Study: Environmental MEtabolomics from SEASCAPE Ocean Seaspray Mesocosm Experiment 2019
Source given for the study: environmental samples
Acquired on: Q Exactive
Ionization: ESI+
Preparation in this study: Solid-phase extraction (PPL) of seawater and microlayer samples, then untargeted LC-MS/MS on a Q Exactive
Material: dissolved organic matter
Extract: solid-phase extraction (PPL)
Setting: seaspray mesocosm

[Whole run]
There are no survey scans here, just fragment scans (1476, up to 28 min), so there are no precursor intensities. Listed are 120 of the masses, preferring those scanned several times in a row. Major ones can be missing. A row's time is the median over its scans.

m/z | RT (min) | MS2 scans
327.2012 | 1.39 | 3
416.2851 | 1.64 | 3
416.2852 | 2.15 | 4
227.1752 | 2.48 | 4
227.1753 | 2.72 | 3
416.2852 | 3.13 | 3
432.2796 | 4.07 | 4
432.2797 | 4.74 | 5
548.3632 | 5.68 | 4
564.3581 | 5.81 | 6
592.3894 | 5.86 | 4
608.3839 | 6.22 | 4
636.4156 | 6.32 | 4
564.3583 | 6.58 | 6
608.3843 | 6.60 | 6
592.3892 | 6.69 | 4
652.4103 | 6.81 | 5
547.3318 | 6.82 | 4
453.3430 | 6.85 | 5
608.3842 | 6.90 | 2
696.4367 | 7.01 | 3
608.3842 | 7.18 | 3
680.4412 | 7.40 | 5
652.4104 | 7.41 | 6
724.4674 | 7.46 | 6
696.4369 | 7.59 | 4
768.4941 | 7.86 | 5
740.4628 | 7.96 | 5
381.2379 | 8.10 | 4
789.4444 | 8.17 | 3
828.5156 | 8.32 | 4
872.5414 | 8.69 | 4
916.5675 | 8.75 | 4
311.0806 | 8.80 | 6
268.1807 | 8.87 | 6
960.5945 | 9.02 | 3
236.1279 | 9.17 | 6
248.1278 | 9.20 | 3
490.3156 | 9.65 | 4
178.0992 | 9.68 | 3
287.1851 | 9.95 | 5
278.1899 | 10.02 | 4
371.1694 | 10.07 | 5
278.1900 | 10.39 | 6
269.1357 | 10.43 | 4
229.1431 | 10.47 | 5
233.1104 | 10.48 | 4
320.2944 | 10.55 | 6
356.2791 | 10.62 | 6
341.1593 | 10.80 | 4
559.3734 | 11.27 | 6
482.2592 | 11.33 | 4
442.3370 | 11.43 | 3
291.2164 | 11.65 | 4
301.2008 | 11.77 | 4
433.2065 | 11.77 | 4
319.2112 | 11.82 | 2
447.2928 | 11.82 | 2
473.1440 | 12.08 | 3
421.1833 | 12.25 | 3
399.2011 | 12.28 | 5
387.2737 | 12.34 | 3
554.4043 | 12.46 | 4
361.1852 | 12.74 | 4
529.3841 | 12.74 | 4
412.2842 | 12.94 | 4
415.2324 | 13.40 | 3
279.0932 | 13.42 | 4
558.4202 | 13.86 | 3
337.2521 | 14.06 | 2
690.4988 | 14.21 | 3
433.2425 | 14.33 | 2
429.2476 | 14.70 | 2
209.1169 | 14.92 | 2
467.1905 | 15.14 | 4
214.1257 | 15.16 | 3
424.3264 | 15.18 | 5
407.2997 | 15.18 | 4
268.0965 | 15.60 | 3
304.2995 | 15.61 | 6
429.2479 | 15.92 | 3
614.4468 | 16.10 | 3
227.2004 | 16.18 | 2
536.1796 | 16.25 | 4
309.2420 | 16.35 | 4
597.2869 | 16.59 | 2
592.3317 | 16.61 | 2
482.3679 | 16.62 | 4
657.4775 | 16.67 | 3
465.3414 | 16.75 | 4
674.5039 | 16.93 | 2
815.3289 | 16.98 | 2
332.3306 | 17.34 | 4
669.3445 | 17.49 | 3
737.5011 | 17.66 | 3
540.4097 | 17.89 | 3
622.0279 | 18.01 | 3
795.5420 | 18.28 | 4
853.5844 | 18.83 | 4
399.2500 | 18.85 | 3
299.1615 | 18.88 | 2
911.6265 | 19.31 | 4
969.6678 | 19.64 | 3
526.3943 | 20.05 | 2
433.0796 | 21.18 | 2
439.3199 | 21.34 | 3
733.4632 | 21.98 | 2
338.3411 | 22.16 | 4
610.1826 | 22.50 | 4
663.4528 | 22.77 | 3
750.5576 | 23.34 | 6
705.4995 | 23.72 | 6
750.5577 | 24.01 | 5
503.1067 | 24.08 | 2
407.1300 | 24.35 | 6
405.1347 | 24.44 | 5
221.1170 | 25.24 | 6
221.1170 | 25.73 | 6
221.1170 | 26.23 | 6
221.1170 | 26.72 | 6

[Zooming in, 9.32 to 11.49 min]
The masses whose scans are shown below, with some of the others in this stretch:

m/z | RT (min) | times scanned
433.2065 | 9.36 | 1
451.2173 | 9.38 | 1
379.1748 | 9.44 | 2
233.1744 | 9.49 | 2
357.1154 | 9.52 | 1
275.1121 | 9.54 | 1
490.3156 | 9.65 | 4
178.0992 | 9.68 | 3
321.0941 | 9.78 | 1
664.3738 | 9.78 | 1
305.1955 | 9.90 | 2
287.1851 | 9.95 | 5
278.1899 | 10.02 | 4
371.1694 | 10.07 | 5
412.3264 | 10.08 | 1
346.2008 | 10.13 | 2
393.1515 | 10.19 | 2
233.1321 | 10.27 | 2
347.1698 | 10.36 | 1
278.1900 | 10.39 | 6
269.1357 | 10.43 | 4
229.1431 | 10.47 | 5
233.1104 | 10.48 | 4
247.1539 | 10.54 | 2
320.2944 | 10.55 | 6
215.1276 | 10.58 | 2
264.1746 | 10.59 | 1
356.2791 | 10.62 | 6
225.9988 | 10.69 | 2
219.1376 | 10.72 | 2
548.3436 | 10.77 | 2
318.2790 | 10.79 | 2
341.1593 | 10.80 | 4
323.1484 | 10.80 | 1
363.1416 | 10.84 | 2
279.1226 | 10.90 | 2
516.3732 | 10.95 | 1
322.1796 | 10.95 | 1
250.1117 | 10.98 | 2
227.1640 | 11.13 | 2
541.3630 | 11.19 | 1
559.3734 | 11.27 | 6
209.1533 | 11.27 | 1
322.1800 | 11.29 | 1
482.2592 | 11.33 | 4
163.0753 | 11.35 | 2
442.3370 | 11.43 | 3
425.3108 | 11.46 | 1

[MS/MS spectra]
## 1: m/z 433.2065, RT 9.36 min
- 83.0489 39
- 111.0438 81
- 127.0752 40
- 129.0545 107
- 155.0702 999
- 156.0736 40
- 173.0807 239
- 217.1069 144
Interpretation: Ion formula C20H33O10+; adduct and structure open. Class: Carboxylic acids and derivatives.
Annotated peaks: 111.0438 = C6H7O2+; 129.0545 = C6H9O3+; 155.0702 = C8H11O3+; 173.0807 = C8H13O4+; 217.1069 = C10H17O5+

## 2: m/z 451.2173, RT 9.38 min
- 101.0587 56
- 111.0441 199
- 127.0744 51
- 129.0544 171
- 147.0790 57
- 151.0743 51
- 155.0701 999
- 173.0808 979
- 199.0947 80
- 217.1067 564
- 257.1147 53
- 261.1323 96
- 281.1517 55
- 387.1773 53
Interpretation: Likely formula C20H34O11 ([M+H]+, ion C20H35O11+). Class: Carboxylic acids and derivatives.
Candidates for C20H34O11 [M+H]+, with the chance of each: O=C(O)CCCCC(=O)OCCOCCOC(=O)CCCCC(=O)OCCOCCO (in silico): 0.08; O=C(CCCCC(=O)OCCOCCOC(=O)CCCCC(=O)OCCO)OCCO (in silico): 0.06; something else: 0.86
Annotated peaks: 101.0587 = C5H9O2+; 111.0441 = C6H7O2+; 127.0744 = C7H11O2+; 129.0544 = C6H9O3+; 151.0743 = C9H11O2+; 155.0701 = C8H11O3+; 173.0808 = C8H13O4+; 217.1067 = C10H17O5+; 261.1323 = C12H21O6+

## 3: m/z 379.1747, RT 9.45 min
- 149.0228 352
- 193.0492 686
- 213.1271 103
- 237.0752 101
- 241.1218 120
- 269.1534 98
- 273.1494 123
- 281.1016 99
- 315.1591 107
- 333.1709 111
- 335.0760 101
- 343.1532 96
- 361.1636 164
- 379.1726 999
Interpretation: Likely formula C20H26O7 ([M+H]+, ion C20H27O7+).
Annotated peaks: 149.0228 = C8H5O3+; 193.0492 = C10H9O4+; 213.1271 = C15H17O+; 237.0752 = C12H13O5+; 241.1218 = C16H17O2+; 269.1534 = C18H21O2+; 281.1016 = C14H17O6+ (loss of C6H10O); 315.1591 = C19H23O4+ (loss of CH2O2 + H2O); 343.1532 = C20H23O5+ (loss of 2 H2O); 361.1636 = C20H25O6+ (loss of H2O); 379.1726 = precursor

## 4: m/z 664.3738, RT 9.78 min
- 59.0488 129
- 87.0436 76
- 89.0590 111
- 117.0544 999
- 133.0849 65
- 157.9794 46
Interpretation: Likely formula C28H54O16 ([M+NH4]+, ion C28H58NO16+).
Candidates for C28H54O16 [M+NH4]+, with the chance of each: COC(=O)COCCOCCOCCOCCOCCOCCOCCOCCOCCOCCOCCOCC(=O)OC: 0.48; O=C(O)CCOCCOCCOCCOCCOCCOCCOCCOCCOCCOCCOCCOCCC(=O)O: 0.24; COC(=O)CCOCCOCCOCCOCCOCCOCCOCCOCCOCCOCCOCCOCC(=O)O: 0.04; something else: 0.24
Annotated peaks: 59.0488 = C3H7O+; 87.0436 = C4H7O2+; 89.0590 = C4H9O2+; 117.0544 = C5H9O3+; 133.0849 = C6H13O3+

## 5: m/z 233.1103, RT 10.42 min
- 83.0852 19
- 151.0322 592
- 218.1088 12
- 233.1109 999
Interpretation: Likely formula C13H16N2S ([M+H]+, ion C13H17N2S+).
Candidates for C13H16N2S [M+H]+, with the chance of each: N-Cyclohexyl-1,3-benzothiazol-2-amine, c1ccc2sc(NC3CCCCC3)nc2c1: 0.33; something else: 0.67
Annotated peaks: 151.0322 = C7H7N2S+ (loss of C6H10); 233.1109 = precursor

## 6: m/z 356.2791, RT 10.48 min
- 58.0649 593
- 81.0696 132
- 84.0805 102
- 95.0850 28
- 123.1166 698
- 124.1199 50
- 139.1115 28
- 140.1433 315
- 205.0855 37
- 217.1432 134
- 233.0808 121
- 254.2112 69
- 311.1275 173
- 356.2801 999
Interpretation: Likely formula C20H37NO4 ([M+H]+, ion C20H38NO4+). Class: Fatty Acyls.
Candidates for C20H37NO4 [M+H]+, with the chance of each: COC(=O)CCCCCCCCC(=O)OC1CC(C)(C)NC(C)(C)C1 (in silico): 0.18; CC1(C)CC(OC(=O)CCCCCCCCCC(=O)O)CC(C)(C)N1 (in silico): 0.03; something else: 0.79
Annotated peaks: 58.0649 = C3H8N+; 81.0696 = C6H9+; 84.0805 = C5H10N+; 123.1166 = C9H15+; 140.1433 = C9H18N+; 217.1432 = C11H21O4+; 254.2112 = C15H28NO2+; 356.2801 = precursor

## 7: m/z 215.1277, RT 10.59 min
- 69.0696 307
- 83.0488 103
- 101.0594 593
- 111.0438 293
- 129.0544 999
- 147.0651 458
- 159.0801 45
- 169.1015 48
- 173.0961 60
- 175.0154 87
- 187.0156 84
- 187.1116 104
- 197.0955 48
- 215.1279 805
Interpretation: Likely formula C11H18O4 ([M+H]+, ion C11H19O4+).
Candidates for C11H18O4 [M+H]+, with the chance of each: 3,3-dimethyl-1,5-dioxacycloundecane-6,11-dione, CC1(C)COC(=O)CCCCC(=O)OC1: 0.09; 1,7-dioxacyclotridecane-8,13-dione, O=C1CCCCC(=O)OCCCCCO1: 0.09; something else: 0.82
Annotated peaks: 69.0696 = C5H9+; 83.0488 = C5H7O+; 101.0594 = C5H9O2+; 111.0438 = C6H7O2+; 129.0544 = C6H9O3+ (loss of C5H10O); 147.0651 = C6H11O4+ (loss of C5H8); 215.1279 = precursor

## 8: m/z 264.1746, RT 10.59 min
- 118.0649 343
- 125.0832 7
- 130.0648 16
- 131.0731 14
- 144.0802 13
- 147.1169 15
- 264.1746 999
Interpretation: Ion formula C19H22N+; adduct and structure open.
Candidates for C19H21N [M+H]+, with the chance of each: 3-(5-phenylpentyl)-1H-indole, c1ccc(CCCCCc2c[nH]c3ccccc23)cc1: 0.18; something else: 0.82
Annotated peaks: 118.0649 = C8H8N+; 130.0648 = C9H8N+; 147.1169 = C11H15+; 264.1746 = precursor

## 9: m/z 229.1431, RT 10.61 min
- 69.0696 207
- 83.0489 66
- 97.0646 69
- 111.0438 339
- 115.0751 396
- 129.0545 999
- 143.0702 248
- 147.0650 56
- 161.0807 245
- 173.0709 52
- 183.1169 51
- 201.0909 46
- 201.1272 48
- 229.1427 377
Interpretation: Ion formula C12H21O4+; adduct and structure open.
Candidates for C12H20O4 [M+H]+, with the chance of each: 1,7-dioxacyclotetradecane-8,14-dione, O=C1CCCCCC(=O)OCCCCCO1: 0.08; C=CCCCOC(=O)CCCCCC(=O)O (in silico): 0.04; something else: 0.88
Annotated peaks: 69.0696 = C5H9+; 83.0489 = C5H7O+; 97.0646 = C6H9O+; 111.0438 = C6H7O2+; 115.0751 = C6H11O2+; 129.0545 = C6H9O3+; 143.0702 = C7H11O3+ (loss of C5H10O); 147.0650 = C6H11O4+ (loss of C6H10); 161.0807 = C7H13O4+ (loss of C5H8); 229.1427 = precursor

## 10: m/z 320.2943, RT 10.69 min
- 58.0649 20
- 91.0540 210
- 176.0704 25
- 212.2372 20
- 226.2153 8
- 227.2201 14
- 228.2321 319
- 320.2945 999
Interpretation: Likely formula C21H38NO ([M]+, ion C21H38NO+). Class: Benzene and substituted derivatives.
Candidates for C21H38NO [M]+, with the chance of each: benzyl-(12-hydroxydodecyl)-dimethylazanium, C[N+](C)(CCCCCCCCCCCCO)Cc1ccccc1: 0.48; benzyl-(2-hydroxydodecyl)-dimethylazanium, CCCCCCCCCCC(O)C[N+](C)(C)Cc1ccccc1: 0.12; benzyl-(11-hydroxydodecyl)-dimethylazanium, CC(O)CCCCCCCCCC[N+](C)(C)Cc1ccccc1: 0.10; something else: 0.30
Annotated peaks: 58.0649 = C3H8N+; 91.0540 = C7H7+; 212.2372 = C14H30N+; 228.2321 = C14H30NO+ (loss of C7H8); 320.2945 = precursor

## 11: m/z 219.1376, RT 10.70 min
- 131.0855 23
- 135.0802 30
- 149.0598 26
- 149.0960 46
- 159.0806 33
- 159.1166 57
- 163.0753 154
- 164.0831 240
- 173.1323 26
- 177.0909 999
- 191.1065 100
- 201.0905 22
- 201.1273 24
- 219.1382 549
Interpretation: Ion formula C14H19O2+; adduct and structure open.
Candidates for C14H18O2 [M+H]+, with the chance of each: 2,2,7,7-tetramethyl-3,6-dihydrofuro[3,2-g][1]benzofuran, CC1(C)Cc2ccc3c(c2O1)OC(C)(C)C3: 0.12; 3,8-dimethyl-2,3,4,7,8,9-hexahydropyrano[2,3-g]chromene, CC1COc2cc3c(cc2C1)OCC(C)C3: 0.05; 2,2-dimethyl-7-(2-methylprop-2-enoxy)-3H-1-benzofuran, C=C(C)COc1cccc2c1OC(C)(C)C2: 0.04; something else: 0.79
Annotated peaks: 149.0960 = C10H13O+ (loss of C4H6O); 159.1166 = C12H15+ (loss of C2H4O2); 163.0753 = C10H11O2+ (loss of C4H8); 164.0831 = C10H12O2+•; 177.0909 = C11H13O2+ (loss of C3H6); 191.1065 = C12H15O2+ (loss of C2H4); 219.1382 = precursor

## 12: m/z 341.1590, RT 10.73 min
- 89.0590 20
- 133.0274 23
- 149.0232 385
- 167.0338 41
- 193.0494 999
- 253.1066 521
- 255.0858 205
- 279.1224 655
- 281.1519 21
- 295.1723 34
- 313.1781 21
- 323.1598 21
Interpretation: Likely formula C17H24O7 ([M+H]+, ion C17H25O7+). Class: Benzene and substituted derivatives.
Annotated peaks: 149.0232 = C8H5O3+; 167.0338 = C8H7O4+; 193.0494 = C10H9O4+; 253.1066 = C13H17O5+ (loss of C4H8O2); 255.0858 = C12H15O6+ (loss of C5H10O); 279.1224 = C15H19O5+ (loss of C2H6O2)

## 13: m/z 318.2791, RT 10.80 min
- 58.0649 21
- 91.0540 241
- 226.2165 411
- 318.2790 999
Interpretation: Likely formula C21H36NO ([M]+, ion C21H36NO+). Class: Benzene and substituted derivatives.
Candidates for C21H36NO [M]+, with the chance of each: CC(=O)CCCCCCCCCC[N+](C)(C)Cc1ccccc1 (in silico): 0.23; something else: 0.77
Annotated peaks: 58.0649 = C3H8N+; 91.0540 = C7H7+; 226.2165 = C14H28NO+ (loss of C7H8); 318.2790 = precursor

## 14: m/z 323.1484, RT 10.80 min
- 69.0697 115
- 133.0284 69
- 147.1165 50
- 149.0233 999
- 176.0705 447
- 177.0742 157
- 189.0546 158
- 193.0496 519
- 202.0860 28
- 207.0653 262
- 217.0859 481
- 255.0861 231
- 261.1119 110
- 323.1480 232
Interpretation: Likely formula C17H22O6 ([M+H]+, ion C17H23O6+).
Annotated peaks: 69.0697 = C5H9+; 133.0284 = C8H5O2+; 147.1165 = C11H15+; 149.0233 = C8H5O3+; 189.0546 = C11H9O3+; 193.0496 = C10H9O4+; 207.0653 = C11H11O4+; 217.0859 = C13H13O3+; 255.0861 = C12H15O6+ (loss of C5H8); 261.1119 = C15H17O4+ (loss of C2H6O2); 323.1480 = precursor

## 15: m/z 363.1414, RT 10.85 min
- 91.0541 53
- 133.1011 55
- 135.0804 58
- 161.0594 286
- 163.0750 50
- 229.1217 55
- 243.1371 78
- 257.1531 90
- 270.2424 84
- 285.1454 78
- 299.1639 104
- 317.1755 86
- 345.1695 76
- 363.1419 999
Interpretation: Elutes with scan 12, and together they fit one molecule, C17H24O7, as [M+H]+ there and [M+Na]+ here. The ion is then C17H24NaO7+.
Annotated peaks: 91.0541 = C7H7+; 133.1011 = C10H13+; 135.0804 = C9H11O+; 161.0594 = C10H9O2+; 163.0750 = C10H11O2+; 229.1217 = C15H17O2+; 243.1371 = C16H19O2+; 285.1454 = C16H22NaO3+ (loss of CH2O4); 363.1419 = precursor

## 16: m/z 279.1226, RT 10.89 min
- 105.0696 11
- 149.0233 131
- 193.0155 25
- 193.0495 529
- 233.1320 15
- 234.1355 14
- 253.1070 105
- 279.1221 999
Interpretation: Ion formula C15H19O5+; adduct and structure open.
Candidates for C15H20O6 [M+H-H2O]+, with the chance of each: CC(C)(CO)COC(=O)c1ccc(C(=O)OCCO)cc1: 0.16; something else: 0.84
Annotated peaks: 149.0233 = C8H5O3+; 193.0495 = C10H9O4+ (loss of C5H10O); 253.1070 = C13H17O5+ (loss of C2H2); 279.1221 = precursor

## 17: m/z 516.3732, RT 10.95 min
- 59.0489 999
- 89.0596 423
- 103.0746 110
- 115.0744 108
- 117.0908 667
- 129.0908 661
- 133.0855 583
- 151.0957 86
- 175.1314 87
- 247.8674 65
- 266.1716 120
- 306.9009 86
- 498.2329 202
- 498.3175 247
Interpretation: Likely formula C24H50O10 ([M+NH4]+, ion C24H54NO10+). A better scan would help confirm this.
Annotated peaks: 59.0489 = C3H7O+; 89.0596 = C4H9O2+; 103.0746 = C5H11O2+; 115.0744 = C6H11O2+; 117.0908 = C6H13O2+; 129.0908 = C7H13O2+; 133.0855 = C6H13O3+; 151.0957 = C6H15O4+

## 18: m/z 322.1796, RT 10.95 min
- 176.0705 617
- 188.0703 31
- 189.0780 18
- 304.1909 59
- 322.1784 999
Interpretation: Tentative composition C21H24NO2+.
Annotated peaks: 176.0705 = C10H10NO2+; 188.0703 = C11H10NO2+; 322.1784 = precursor

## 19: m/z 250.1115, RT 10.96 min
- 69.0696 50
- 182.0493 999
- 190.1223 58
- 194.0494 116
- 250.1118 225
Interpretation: Likely N-(3-methylbut-2-enyl)-2-methylsulfanyl-7H-purin-6-amine, CSc1nc(NCC=C(C)C)c2[nH]cnc2n1 (C11H15N5S, [M+H]+). Class: Imidazopyrimidines.
Candidates for C11H15N5S [M+H]+, with the chance of each: N-(3-methylbut-2-enyl)-2-methylsulfanyl-7H-purin-6-amine, CSc1nc(NCC=C(C)C)c2[nH]cnc2n1: 0.76; something else: 0.24
Annotated peaks: 69.0696 = C5H9+; 182.0493 = C6H8N5S+ (loss of C5H8); 194.0494 = C7H8N5S+ (loss of C4H8); 250.1118 = precursor

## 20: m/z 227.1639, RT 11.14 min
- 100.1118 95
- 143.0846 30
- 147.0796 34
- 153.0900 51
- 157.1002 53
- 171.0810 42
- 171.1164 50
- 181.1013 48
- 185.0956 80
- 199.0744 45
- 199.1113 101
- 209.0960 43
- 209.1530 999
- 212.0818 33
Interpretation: Likely formula C13H22O3 ([M+H]+, ion C13H23O3+).
Annotated peaks: 153.0900 = C9H13O2+ (loss of C4H10O); 157.1002 = C12H13+; 209.1530 = C13H21O2+ (loss of H2O)

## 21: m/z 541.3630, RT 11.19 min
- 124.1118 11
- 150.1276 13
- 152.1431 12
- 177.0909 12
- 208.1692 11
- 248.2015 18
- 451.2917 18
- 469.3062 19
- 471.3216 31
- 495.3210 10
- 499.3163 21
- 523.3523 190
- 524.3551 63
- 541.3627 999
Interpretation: Likely formula C32H48N2O5 ([M+H]+, ion C32H49N2O5+).
Annotated peaks: 124.1118 = C8H14N+; 150.1276 = C10H16N+; 152.1431 = C10H18N+; 177.0909 = C11H13O2+; 208.1692 = C13H22NO+; 248.2015 = C16H26NO+; 469.3062 = C28H41N2O4+ (loss of C4H8O); 471.3216 = C28H43N2O4+ (loss of C4H6O); 495.3210 = C30H43N2O4+ (loss of C2H6O); 499.3163 = C29H43N2O5+ (loss of C3H6); 523.3523 = C32H47N2O4+ (loss of H2O); 541.3627 = precursor

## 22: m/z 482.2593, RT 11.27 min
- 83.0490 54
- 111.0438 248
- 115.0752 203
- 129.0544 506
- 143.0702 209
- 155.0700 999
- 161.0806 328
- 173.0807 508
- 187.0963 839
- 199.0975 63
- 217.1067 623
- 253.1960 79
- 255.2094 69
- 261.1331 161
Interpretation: Likely formula C21H36O11 ([M+NH4]+, ion C21H40NO11+).
Annotated peaks: 83.0490 = C5H7O+; 111.0438 = C6H7O2+; 115.0752 = C6H11O2+; 129.0544 = C6H9O3+; 143.0702 = C7H11O3+; 155.0700 = C8H11O3+; 161.0806 = C7H13O4+; 173.0807 = C8H13O4+; 187.0963 = C9H15O4+; 217.1067 = C10H17O5+; 255.2094 = C19H27+; 261.1331 = C12H21O6+

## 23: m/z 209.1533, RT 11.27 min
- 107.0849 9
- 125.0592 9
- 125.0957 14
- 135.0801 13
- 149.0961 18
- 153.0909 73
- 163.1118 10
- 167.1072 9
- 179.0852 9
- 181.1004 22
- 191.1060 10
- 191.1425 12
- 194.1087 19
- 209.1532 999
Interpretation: Likely formula C13H20O2 ([M+H]+, ion C13H21O2+).
Annotated peaks: 107.0849 = C8H11+; 125.0592 = C7H9O2+ (loss of C6H12); 125.0957 = C8H13O+ (loss of C5H8O); 135.0801 = C9H11O+ (loss of C4H10O); 149.0961 = C10H13O+ (loss of C3H8O); 153.0909 = C9H13O2+ (loss of C4H8); 163.1118 = C11H15O+ (loss of C2H6O); 167.1072 = C10H15O2+ (loss of C3H6); 191.1425 = C13H19O+ (loss of H2O); 209.1532 = precursor

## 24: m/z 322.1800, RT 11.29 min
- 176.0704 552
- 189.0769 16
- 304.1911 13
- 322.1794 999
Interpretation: Tentative composition C21H24NO2+.
Annotated peaks: 176.0704 = C10H10NO2+; 322.1794 = precursor

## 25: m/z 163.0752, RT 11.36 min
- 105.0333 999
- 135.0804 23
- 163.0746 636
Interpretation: Ion formula C10H11O2+; adduct and structure open. A better scan would help confirm this.
Annotated peaks: 105.0333 = C7H5O+ (loss of C3H6O); 163.0746 = precursor

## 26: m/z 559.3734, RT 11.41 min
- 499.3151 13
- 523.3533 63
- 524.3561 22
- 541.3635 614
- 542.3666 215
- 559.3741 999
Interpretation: Tentative composition C32H51N2O6+.
Candidates for C32H50N2O6 [M+H]+, with the chance of each: CC1CC(C)CC(C)C(O)C(C#N)=CC=CCC(C2CCCC2C(=O)N2CCOCC2)OC(=O)CC(O)C(C)C1: 0.12; CC1(C)CC(C(CC(=O)O)NC(=O)CON=C2C=C3CCC4C(CCC5(C)C4CCC5(C)O)C3(C)CC2)CCO1: 0.04; something else: 0.84
Annotated peaks: 523.3533 = C32H47N2O4+ (loss of 2 H2O); 541.3635 = C32H49N2O5+ (loss of H2O); 559.3741 = precursor

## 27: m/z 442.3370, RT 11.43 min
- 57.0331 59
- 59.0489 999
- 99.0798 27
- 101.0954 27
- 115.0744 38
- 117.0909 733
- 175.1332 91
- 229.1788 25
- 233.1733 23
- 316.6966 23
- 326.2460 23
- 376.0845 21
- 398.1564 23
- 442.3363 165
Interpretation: Likely PPG (7), CC(O)COC(C)COC(C)COC(C)COC(C)COC(C)COC(C)CO (C21H44O8, [M+NH4]+). Class: Organooxygen compounds.
Candidates for C21H44O8 [M+NH4]+, with the chance of each: PPG (7), CC(O)COC(C)COC(C)COC(C)COC(C)COC(C)COC(C)CO: 0.85; CC(O)COCC(C)OCC(C)OCC(C)OCC(C)OCC(C)OCC(C)O: 0.03; something else: 0.12
Annotated peaks: 57.0331 = C3H5O+; 59.0489 = C3H7O+; 117.0909 = C6H13O2+; 175.1332 = C9H19O3+; 442.3363 = precursor

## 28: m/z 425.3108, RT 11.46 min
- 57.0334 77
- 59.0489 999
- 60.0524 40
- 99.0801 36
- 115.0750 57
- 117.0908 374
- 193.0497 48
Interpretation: Appears at about the same time as scan 27, and the two masses fit one molecule, C21H44O8, as [M+NH4]+ there and [M+H]+ here. Level 2: PPG (7) | C21H44O8 | [M+H]+ | CC(O)COC(C)COC(C)COC(C)COC(C)COC(C)COC(C)CO No standard was run, so an isomer is possible. Compound class: Organic oxygen compounds > Organooxygen compounds.
Annotated peaks: 57.0334 = C3H5O+; 59.0489 = C3H7O+; 99.0801 = C6H11O+; 115.0750 = C6H11O2+; 117.0908 = C6H13O2+

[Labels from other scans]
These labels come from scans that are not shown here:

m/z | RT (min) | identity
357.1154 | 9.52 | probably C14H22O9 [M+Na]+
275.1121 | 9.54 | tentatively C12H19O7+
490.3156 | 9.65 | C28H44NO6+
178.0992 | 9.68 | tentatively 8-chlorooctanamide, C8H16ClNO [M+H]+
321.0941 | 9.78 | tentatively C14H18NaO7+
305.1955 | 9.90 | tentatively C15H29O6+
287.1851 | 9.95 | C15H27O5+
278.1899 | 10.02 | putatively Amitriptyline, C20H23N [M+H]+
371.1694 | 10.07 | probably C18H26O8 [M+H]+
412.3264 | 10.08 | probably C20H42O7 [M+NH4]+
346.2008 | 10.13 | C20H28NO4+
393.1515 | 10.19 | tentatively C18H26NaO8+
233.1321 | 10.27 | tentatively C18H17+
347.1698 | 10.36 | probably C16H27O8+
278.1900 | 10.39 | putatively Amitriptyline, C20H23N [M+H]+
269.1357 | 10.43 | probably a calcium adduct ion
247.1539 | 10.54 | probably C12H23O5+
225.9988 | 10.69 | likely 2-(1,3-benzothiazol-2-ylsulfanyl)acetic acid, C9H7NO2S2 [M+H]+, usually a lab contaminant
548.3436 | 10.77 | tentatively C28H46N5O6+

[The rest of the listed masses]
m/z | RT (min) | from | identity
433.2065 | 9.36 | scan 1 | C20H33O10+
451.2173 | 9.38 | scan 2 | probably C20H34O11 [M+H]+
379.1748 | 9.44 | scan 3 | probably C20H26O7 [M+H]+
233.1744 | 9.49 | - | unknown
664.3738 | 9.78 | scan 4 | probably C28H54O16 [M+NH4]+
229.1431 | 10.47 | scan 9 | C12H21O4+
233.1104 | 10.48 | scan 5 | probably C13H16N2S [M+H]+
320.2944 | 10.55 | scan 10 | probably C21H38NO [M]+
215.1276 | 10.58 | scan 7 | probably C11H18O4 [M+H]+
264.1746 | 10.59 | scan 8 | C19H22N+
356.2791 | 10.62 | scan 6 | probably C20H37NO4 [M+H]+
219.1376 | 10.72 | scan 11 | C14H19O2+
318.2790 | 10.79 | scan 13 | probably C21H36NO [M]+
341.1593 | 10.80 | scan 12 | probably C17H24O7 [M+H]+
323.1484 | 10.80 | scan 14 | probably C17H22O6 [M+H]+
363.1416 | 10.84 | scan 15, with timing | probably [M+Na]+ of the molecule that gives 341.1593 (C17H24O7)
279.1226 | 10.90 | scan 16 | C15H19O5+
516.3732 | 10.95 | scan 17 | probably C24H50O10 [M+NH4]+
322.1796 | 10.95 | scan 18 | tentatively C21H24NO2+
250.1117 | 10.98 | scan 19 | likely N-(3-methylbut-2-enyl)-2-methylsulfanyl-7H-purin-6-amine, C11H15N5S [M+H]+
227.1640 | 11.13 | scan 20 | probably C13H22O3 [M+H]+
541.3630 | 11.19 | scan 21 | probably C32H48N2O5 [M+H]+
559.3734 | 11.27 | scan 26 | tentatively C32H51N2O6+
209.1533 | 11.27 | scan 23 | probably C13H20O2 [M+H]+
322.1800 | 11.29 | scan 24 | tentatively C21H24NO2+
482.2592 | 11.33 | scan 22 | probably C21H36O11 [M+NH4]+
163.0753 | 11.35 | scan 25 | probably C10H11O2+
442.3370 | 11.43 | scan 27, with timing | probably [M+NH4]+ of the molecule that gives 425.3108 (putatively PPG (7)), usually a lab contaminant
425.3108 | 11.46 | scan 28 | putatively PPG (7), C21H44O8 [M+H]+, usually a lab contaminant

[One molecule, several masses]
- At 10.80 min, 2 masses probably come from one molecule, C17H24O7: 341.1593 [M+H]+ and 363.1416 [M+Na]+.
- At 11.46 min, 2 masses probably come from one molecule, putatively PPG (7) (C21H44O8), usually a lab contaminant: 425.3108 [M+H]+ and 442.3370 [M+NH4]+.